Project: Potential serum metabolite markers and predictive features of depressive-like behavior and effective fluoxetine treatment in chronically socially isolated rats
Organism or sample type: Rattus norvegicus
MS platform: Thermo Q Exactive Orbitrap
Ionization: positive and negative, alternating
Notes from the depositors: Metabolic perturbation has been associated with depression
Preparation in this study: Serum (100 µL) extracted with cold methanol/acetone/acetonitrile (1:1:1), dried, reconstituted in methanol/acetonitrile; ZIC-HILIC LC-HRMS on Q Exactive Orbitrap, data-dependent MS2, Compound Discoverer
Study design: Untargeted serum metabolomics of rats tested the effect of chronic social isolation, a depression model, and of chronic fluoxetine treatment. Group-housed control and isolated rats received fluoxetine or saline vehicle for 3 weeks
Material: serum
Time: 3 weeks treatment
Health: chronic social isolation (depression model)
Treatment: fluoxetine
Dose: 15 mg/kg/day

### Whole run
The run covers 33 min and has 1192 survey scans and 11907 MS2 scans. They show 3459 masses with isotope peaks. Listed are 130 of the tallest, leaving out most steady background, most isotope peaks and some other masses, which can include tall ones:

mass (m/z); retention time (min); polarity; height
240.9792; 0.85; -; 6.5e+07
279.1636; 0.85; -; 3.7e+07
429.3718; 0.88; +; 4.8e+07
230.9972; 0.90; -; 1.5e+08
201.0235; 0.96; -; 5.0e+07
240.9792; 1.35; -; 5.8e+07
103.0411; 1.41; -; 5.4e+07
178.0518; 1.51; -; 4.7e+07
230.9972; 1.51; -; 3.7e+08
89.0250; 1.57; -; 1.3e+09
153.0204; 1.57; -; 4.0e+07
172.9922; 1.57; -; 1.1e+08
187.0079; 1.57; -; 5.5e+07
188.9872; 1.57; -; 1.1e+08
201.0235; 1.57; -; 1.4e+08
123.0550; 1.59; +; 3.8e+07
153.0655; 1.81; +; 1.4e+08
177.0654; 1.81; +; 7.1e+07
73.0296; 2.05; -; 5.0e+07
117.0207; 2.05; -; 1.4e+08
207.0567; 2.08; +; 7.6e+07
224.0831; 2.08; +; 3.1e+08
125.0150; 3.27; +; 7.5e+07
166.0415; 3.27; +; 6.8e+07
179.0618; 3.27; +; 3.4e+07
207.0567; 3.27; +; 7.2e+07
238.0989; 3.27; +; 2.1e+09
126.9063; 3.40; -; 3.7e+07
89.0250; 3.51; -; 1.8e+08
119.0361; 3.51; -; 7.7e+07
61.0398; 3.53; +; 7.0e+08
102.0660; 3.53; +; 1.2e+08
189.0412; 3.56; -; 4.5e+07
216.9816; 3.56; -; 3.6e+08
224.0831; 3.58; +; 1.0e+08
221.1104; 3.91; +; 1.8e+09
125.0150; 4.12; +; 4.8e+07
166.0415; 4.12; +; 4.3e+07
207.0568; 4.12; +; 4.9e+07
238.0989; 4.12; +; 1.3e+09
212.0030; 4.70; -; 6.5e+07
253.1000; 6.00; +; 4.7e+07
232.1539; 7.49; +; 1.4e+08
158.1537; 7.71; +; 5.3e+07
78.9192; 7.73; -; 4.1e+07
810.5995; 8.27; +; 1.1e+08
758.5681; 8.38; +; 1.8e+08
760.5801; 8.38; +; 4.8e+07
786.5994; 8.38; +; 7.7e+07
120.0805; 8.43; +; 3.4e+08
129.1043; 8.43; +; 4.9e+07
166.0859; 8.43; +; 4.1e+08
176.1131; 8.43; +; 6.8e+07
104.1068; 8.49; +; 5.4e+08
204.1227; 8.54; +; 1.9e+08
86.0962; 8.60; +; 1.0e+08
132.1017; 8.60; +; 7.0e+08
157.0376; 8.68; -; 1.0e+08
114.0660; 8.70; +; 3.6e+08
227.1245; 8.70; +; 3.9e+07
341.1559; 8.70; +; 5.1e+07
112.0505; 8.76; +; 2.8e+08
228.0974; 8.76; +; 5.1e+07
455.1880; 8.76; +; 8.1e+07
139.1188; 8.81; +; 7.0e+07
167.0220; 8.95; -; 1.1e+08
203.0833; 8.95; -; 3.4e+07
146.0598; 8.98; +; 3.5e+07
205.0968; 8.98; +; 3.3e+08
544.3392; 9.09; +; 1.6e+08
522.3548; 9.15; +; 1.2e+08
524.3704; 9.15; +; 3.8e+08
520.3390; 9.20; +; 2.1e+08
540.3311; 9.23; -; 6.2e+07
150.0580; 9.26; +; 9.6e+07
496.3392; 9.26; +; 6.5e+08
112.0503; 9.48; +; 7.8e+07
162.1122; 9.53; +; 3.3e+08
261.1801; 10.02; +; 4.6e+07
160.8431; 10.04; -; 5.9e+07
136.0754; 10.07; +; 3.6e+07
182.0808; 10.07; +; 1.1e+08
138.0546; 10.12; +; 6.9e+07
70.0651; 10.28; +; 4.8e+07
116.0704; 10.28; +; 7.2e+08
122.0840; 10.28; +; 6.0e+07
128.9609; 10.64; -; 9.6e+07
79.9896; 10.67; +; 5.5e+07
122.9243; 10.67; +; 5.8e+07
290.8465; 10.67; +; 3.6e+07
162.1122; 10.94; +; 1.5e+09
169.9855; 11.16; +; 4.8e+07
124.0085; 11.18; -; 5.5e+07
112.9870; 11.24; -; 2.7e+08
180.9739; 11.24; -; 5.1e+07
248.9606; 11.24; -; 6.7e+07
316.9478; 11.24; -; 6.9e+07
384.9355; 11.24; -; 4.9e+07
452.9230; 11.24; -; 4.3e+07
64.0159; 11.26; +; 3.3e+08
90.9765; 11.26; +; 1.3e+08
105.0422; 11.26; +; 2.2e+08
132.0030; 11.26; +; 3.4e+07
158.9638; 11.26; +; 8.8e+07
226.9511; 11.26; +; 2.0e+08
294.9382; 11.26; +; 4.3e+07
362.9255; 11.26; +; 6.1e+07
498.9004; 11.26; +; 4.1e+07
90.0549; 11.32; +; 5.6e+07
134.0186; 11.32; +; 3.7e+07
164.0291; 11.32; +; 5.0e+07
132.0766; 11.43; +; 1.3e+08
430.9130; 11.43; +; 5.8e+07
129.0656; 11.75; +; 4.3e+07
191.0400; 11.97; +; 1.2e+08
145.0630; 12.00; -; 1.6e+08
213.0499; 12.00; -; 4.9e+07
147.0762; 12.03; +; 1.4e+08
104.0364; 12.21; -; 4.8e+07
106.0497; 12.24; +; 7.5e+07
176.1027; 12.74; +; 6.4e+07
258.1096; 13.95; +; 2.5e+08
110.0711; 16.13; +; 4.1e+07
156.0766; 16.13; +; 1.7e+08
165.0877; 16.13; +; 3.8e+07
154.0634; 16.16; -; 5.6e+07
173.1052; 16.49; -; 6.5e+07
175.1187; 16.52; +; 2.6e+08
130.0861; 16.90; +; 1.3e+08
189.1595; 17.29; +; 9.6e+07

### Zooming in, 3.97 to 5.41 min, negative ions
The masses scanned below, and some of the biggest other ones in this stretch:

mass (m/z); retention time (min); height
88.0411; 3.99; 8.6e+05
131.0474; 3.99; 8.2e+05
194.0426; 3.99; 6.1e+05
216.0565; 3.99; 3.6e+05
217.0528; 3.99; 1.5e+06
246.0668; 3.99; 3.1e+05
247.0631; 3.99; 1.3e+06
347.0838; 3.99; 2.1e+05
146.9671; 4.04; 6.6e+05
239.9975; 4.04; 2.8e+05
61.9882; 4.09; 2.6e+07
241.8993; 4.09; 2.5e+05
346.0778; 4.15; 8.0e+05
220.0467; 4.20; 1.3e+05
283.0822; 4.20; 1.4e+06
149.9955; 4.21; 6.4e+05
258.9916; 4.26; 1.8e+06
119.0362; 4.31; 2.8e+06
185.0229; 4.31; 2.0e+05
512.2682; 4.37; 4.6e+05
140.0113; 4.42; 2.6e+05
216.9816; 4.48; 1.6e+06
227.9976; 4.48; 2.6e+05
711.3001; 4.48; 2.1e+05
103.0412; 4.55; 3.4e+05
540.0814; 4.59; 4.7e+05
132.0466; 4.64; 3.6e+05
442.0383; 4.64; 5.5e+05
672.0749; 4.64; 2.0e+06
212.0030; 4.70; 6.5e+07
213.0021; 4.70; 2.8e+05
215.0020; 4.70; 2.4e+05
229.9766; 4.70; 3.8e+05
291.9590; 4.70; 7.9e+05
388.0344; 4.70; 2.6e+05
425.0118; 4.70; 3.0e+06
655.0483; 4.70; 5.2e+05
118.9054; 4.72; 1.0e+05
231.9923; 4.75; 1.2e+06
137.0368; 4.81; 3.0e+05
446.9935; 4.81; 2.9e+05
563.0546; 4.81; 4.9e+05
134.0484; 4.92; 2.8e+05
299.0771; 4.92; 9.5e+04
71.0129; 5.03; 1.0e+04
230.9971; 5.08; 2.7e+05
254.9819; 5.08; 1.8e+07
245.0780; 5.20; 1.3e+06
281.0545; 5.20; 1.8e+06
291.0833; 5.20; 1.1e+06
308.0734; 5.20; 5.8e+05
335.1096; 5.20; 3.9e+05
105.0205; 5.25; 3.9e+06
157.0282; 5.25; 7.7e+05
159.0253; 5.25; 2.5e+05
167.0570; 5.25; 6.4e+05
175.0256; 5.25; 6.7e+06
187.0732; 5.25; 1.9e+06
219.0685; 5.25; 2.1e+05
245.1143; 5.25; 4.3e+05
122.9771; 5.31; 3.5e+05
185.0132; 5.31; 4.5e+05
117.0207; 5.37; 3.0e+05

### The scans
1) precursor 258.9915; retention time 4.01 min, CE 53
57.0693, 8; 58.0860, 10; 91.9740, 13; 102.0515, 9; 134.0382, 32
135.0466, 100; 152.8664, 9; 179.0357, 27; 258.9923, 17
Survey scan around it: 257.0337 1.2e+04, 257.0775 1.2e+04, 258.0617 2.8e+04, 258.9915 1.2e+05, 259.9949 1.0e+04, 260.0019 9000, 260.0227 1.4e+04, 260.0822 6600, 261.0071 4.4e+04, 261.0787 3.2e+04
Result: Mass differences fit SO3 to 179.0357. Best ion formula, uncertain: C9H7O7S-. This spectrum alone may not be enough to confirm it. Estimated probability 0.83.
Candidates for C9H8O7S [M-H]-, with the chance of each: caffeic acid 3-sulfate, O=C(O)C=Cc1ccc(O)c(OS(=O)(=O)O)c1 0.09; Caffeic acid 4-O-sulfate, O=C(O)C=Cc1ccc(OS(=O)(=O)O)c(O)c1 0.08; other 0.83

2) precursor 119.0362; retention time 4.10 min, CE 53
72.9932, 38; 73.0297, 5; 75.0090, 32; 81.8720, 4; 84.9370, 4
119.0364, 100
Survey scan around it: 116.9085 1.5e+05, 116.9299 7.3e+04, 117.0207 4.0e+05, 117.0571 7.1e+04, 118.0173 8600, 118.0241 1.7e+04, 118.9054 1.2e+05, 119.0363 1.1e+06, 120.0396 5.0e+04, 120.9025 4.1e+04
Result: No confident formula. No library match.

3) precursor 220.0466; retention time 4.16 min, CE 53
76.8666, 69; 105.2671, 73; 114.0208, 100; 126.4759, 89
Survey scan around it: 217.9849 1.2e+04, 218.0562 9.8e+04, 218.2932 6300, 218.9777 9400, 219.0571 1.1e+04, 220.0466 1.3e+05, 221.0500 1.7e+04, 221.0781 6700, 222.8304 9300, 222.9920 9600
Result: Best ion formula, uncertain: C7H10NO7-. This scan alone may not settle the call. Much of the strong signal is not assigned to this ion.

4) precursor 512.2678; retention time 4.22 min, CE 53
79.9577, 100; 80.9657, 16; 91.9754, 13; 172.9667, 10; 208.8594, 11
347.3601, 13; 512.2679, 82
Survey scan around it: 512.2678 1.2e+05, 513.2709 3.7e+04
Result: Best ion formula, uncertain: C26H42NO7S-. Estimated probability 0.79. Likely class: Steroids and steroid derivatives.

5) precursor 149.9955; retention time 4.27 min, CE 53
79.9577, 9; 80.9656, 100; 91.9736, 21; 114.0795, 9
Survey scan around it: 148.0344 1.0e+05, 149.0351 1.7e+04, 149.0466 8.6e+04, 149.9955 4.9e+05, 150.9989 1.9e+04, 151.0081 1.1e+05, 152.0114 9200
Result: Reads as inorganic or metal-containing ion. Estimated probability 0.65.

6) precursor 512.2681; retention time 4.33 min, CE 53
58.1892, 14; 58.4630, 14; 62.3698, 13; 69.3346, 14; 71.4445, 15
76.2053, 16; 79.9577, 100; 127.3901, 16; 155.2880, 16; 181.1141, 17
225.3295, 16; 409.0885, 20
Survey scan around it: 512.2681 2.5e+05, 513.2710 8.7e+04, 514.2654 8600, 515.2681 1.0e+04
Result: Best ion formula, uncertain: C26H42NO7S-. Much of the strong signal is not assigned to this ion.

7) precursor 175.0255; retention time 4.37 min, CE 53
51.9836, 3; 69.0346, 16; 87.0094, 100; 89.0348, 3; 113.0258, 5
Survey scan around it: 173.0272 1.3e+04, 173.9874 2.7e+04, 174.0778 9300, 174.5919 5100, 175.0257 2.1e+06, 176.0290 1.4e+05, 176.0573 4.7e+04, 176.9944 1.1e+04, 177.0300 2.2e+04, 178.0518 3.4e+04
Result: Peaks explained: 113.0258 C5H5O3-, 87.0094 C3H3O3-, 69.0346 C4H5O-. Best ion formula, uncertain: C6H7O6-. Estimated probability 0.86.

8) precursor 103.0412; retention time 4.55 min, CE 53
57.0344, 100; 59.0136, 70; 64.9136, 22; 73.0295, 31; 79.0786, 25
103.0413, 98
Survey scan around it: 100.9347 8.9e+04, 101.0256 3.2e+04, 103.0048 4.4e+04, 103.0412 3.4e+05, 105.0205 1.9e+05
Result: No confident formula. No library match.

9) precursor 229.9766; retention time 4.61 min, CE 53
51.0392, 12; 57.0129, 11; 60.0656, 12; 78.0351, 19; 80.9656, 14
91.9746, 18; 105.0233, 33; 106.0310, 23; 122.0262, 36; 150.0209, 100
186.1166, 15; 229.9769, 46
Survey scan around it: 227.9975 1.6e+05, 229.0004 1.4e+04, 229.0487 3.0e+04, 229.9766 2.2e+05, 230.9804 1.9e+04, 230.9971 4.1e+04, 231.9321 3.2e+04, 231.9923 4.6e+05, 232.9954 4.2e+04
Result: Mass differences fit SO3 to 150.0209. No confident formula. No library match.

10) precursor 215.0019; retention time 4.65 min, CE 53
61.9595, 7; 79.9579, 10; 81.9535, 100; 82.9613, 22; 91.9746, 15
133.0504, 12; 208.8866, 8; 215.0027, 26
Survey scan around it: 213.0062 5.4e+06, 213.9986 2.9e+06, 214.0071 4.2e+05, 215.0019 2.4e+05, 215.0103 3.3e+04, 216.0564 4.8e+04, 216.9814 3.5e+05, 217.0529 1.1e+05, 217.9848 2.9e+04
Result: Reads as inorganic or metal-containing ion. Estimated probability 0.80.

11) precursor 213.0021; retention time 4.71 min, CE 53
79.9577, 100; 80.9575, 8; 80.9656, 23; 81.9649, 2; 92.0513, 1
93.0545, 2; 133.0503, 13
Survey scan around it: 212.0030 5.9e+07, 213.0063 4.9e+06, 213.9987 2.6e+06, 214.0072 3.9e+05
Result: Reads as inorganic or metal-containing ion. Estimated probability 0.80. The spectrum may be mixed.

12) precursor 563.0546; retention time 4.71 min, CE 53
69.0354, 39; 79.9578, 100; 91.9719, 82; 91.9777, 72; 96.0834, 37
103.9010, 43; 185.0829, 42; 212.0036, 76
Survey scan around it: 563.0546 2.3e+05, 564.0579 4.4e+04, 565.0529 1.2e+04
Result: Reads as inorganic or metal-containing ion. Estimated probability 0.80.

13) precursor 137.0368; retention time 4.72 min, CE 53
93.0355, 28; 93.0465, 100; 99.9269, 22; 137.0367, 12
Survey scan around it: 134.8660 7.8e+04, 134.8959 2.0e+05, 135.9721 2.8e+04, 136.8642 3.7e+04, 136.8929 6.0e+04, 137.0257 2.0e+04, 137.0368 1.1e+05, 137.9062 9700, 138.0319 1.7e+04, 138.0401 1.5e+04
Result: Mass differences fit CO2 to 93.0465. Best ion formula, uncertain: C6H5N2O2-. Estimated probability 0.81. The spectrum may be mixed.

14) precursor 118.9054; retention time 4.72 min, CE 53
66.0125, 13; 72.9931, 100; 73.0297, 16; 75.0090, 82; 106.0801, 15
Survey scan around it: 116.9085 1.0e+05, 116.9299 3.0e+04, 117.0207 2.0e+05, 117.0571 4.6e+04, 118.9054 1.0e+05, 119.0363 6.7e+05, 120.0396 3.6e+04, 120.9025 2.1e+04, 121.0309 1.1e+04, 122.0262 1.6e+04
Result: No confident formula. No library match. The spectrum may be mixed.

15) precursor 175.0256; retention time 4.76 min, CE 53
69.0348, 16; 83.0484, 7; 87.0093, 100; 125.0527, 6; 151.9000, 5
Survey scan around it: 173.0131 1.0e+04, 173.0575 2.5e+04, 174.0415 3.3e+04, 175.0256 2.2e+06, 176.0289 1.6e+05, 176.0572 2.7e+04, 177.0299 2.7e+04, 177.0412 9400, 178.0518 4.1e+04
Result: Fragment formulas: 87.0093 C3H3O3-, 69.0348 C4H5O-. Best ion formula, uncertain: C6H7O6-. Estimated probability 0.86.

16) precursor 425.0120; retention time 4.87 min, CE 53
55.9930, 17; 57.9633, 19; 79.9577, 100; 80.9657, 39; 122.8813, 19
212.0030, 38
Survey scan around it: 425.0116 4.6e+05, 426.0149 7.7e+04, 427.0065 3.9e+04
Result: Fragment formulas: 212.0030 C8H6NO4S-, 80.9657 HO3S-. Best ion formula, uncertain: C16H13N2O8S2-. Estimated probability 0.81.

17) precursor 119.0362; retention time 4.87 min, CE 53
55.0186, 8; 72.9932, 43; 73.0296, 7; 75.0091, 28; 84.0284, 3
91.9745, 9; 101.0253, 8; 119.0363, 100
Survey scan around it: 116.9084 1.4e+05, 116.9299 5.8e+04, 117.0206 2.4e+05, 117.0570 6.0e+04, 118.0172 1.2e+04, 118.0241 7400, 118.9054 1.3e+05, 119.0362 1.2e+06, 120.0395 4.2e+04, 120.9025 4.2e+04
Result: Mass differences fit H2O to 101.0253. No confident formula. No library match.

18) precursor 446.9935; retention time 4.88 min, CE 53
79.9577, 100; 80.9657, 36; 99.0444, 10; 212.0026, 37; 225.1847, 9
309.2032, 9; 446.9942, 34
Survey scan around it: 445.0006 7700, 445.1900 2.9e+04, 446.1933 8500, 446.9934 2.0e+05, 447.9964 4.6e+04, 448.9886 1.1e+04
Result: Reads as inorganic or metal-containing ion. Estimated probability 0.80.

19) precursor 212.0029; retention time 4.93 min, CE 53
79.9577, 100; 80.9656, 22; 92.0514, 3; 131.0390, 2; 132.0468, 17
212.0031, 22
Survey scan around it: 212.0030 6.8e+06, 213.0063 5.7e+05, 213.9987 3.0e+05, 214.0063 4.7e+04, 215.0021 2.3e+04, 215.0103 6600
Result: Reads as inorganic or metal-containing ion. Estimated probability 0.80.

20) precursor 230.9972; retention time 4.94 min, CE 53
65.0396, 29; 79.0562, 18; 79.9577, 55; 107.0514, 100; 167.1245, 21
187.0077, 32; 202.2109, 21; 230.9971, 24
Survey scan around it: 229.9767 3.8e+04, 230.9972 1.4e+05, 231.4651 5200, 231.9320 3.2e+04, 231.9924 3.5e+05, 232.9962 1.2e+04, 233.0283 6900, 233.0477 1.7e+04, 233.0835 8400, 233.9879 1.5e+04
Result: Mass differences fit CO2 to 187.0077. Assigned ions: 187.0077 C7H7O4S-, 107.0514 C7H7O-, 65.0396 C5H5-. Likely 3-Hydroxyphenylaceitic acid sulfate, O=C(O)Cc1cccc(OS(=O)(=O)O)c1 (C8H8O6S, [M-H]-). Estimated probability 0.77.
Candidates for C8H8O6S [M-H]-, with the chance of each: 3-Hydroxyphenylaceitic acid sulfate, O=C(O)Cc1cccc(OS(=O)(=O)O)c1 0.77; other 0.23

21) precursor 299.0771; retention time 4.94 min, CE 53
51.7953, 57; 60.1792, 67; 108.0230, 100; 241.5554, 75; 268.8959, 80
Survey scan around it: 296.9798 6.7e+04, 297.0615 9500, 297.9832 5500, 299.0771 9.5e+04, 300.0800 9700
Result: Best ion formula, uncertain: C13H15O8-. This scan alone may not settle the call. Much of the strong signal is not assigned to this ion.

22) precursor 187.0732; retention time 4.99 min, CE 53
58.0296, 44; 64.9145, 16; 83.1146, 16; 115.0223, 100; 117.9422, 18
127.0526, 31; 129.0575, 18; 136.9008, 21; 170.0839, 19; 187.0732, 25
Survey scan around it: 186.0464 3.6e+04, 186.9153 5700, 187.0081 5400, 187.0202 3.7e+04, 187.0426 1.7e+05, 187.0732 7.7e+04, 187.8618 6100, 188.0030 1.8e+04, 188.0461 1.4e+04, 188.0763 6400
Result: Mass differences fit C2H4O2 to 127.0526. No confident formula. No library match. The spectrum may be mixed.

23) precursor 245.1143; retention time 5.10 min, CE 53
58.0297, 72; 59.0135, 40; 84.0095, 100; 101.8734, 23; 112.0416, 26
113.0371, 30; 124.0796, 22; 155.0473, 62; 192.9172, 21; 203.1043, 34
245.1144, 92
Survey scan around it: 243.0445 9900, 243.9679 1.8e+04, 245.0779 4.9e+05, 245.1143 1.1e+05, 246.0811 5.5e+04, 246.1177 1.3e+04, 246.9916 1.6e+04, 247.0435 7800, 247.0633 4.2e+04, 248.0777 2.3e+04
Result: Mass differences fit C2H2O to 203.1043. No confident formula. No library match. The spectrum may be mixed.

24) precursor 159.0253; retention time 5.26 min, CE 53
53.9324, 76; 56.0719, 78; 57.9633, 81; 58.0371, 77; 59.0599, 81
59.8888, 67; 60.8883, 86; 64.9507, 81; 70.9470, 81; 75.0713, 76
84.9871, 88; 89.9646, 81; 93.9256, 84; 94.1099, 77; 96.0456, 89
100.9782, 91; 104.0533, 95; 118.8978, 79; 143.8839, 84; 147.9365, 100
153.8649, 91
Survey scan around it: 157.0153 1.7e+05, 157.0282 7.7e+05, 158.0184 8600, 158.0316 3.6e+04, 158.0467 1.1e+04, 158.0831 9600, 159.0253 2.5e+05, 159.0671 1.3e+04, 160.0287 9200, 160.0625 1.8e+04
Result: Reads as inorganic or metal-containing ion. Estimated probability 0.65.

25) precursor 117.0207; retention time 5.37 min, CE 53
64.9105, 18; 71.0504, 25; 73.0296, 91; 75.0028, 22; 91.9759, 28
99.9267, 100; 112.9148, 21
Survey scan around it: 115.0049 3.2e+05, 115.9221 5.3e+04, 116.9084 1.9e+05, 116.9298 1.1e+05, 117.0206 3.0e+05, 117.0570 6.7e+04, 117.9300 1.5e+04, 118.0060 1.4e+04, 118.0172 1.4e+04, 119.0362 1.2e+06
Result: No confident formula. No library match. The spectrum may be mixed.

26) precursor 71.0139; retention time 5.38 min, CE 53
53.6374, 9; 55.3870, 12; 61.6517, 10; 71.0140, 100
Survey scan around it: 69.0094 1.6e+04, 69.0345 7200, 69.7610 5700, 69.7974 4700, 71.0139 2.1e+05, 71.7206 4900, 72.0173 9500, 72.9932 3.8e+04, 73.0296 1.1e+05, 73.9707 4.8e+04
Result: Best ion formula, uncertain: C3H3O2-. Another ion of the same compound would help confirm this.

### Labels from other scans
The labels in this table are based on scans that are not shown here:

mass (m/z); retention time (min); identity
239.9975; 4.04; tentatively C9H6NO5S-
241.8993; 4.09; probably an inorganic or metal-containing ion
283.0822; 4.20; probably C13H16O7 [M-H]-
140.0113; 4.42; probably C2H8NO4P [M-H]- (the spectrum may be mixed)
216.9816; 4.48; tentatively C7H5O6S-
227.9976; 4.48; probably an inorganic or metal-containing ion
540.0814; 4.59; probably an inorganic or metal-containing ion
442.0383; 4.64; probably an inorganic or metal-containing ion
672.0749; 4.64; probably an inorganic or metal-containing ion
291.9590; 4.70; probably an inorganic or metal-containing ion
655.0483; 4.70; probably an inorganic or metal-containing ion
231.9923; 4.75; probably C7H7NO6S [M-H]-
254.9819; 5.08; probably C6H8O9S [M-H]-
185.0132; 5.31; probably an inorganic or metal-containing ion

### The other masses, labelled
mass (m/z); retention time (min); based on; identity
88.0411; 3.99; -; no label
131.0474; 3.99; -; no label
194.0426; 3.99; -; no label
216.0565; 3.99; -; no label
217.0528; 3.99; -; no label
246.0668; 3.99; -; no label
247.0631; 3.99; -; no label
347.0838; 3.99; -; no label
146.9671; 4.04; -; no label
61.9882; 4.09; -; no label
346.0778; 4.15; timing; probably [M+NO3]- of the molecule that gives 283.0822 (C13H16O7)
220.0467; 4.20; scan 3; tentatively C7H10NO7- (the spectrum may be mixed)
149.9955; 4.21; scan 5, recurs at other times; probably an inorganic or metal-containing ion (perhaps background, or a peak's tail)
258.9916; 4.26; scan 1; tentatively C9H7O7S-
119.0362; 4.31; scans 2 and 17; no label
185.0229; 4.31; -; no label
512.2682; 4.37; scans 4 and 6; tentatively C26H42NO7S-
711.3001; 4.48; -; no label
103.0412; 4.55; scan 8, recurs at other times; no label (perhaps background, or a peak's tail)
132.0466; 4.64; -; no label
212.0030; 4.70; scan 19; probably an inorganic or metal-containing ion
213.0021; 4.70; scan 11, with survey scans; probably an isotope peak of 212.0030
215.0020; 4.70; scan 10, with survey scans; probably an isotope peak of 212.0030
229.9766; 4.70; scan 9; no label
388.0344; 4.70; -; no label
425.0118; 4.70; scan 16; tentatively C16H13N2O8S2-
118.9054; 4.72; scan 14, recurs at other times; no label (perhaps background, or a peak's tail)
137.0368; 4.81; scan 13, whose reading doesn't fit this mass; no label
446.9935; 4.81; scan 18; probably an inorganic or metal-containing ion
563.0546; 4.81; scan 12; probably an inorganic or metal-containing ion
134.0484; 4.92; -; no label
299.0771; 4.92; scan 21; tentatively C13H15O8- (the spectrum may be mixed)
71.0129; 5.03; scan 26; tentatively C3H3O2-
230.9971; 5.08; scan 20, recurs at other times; likely 3-Hydroxyphenylaceitic acid sulfate, C8H8O6S [M-H]- (perhaps background, or a peak's tail)
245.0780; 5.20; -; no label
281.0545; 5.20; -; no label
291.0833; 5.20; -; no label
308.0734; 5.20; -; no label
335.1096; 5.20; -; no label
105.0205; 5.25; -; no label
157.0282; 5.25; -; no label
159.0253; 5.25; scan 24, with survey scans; probably an isotope peak of 157.0282
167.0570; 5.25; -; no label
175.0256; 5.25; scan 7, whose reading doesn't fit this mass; no label
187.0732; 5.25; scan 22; no label
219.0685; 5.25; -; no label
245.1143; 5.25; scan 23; no label
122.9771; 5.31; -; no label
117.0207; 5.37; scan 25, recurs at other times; no label (perhaps background, or a peak's tail)

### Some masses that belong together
- At 4.20 min, 2 masses probably come from one molecule, C13H16O7: 283.0822 [M-H]- and 346.0778 [M+NO3]-.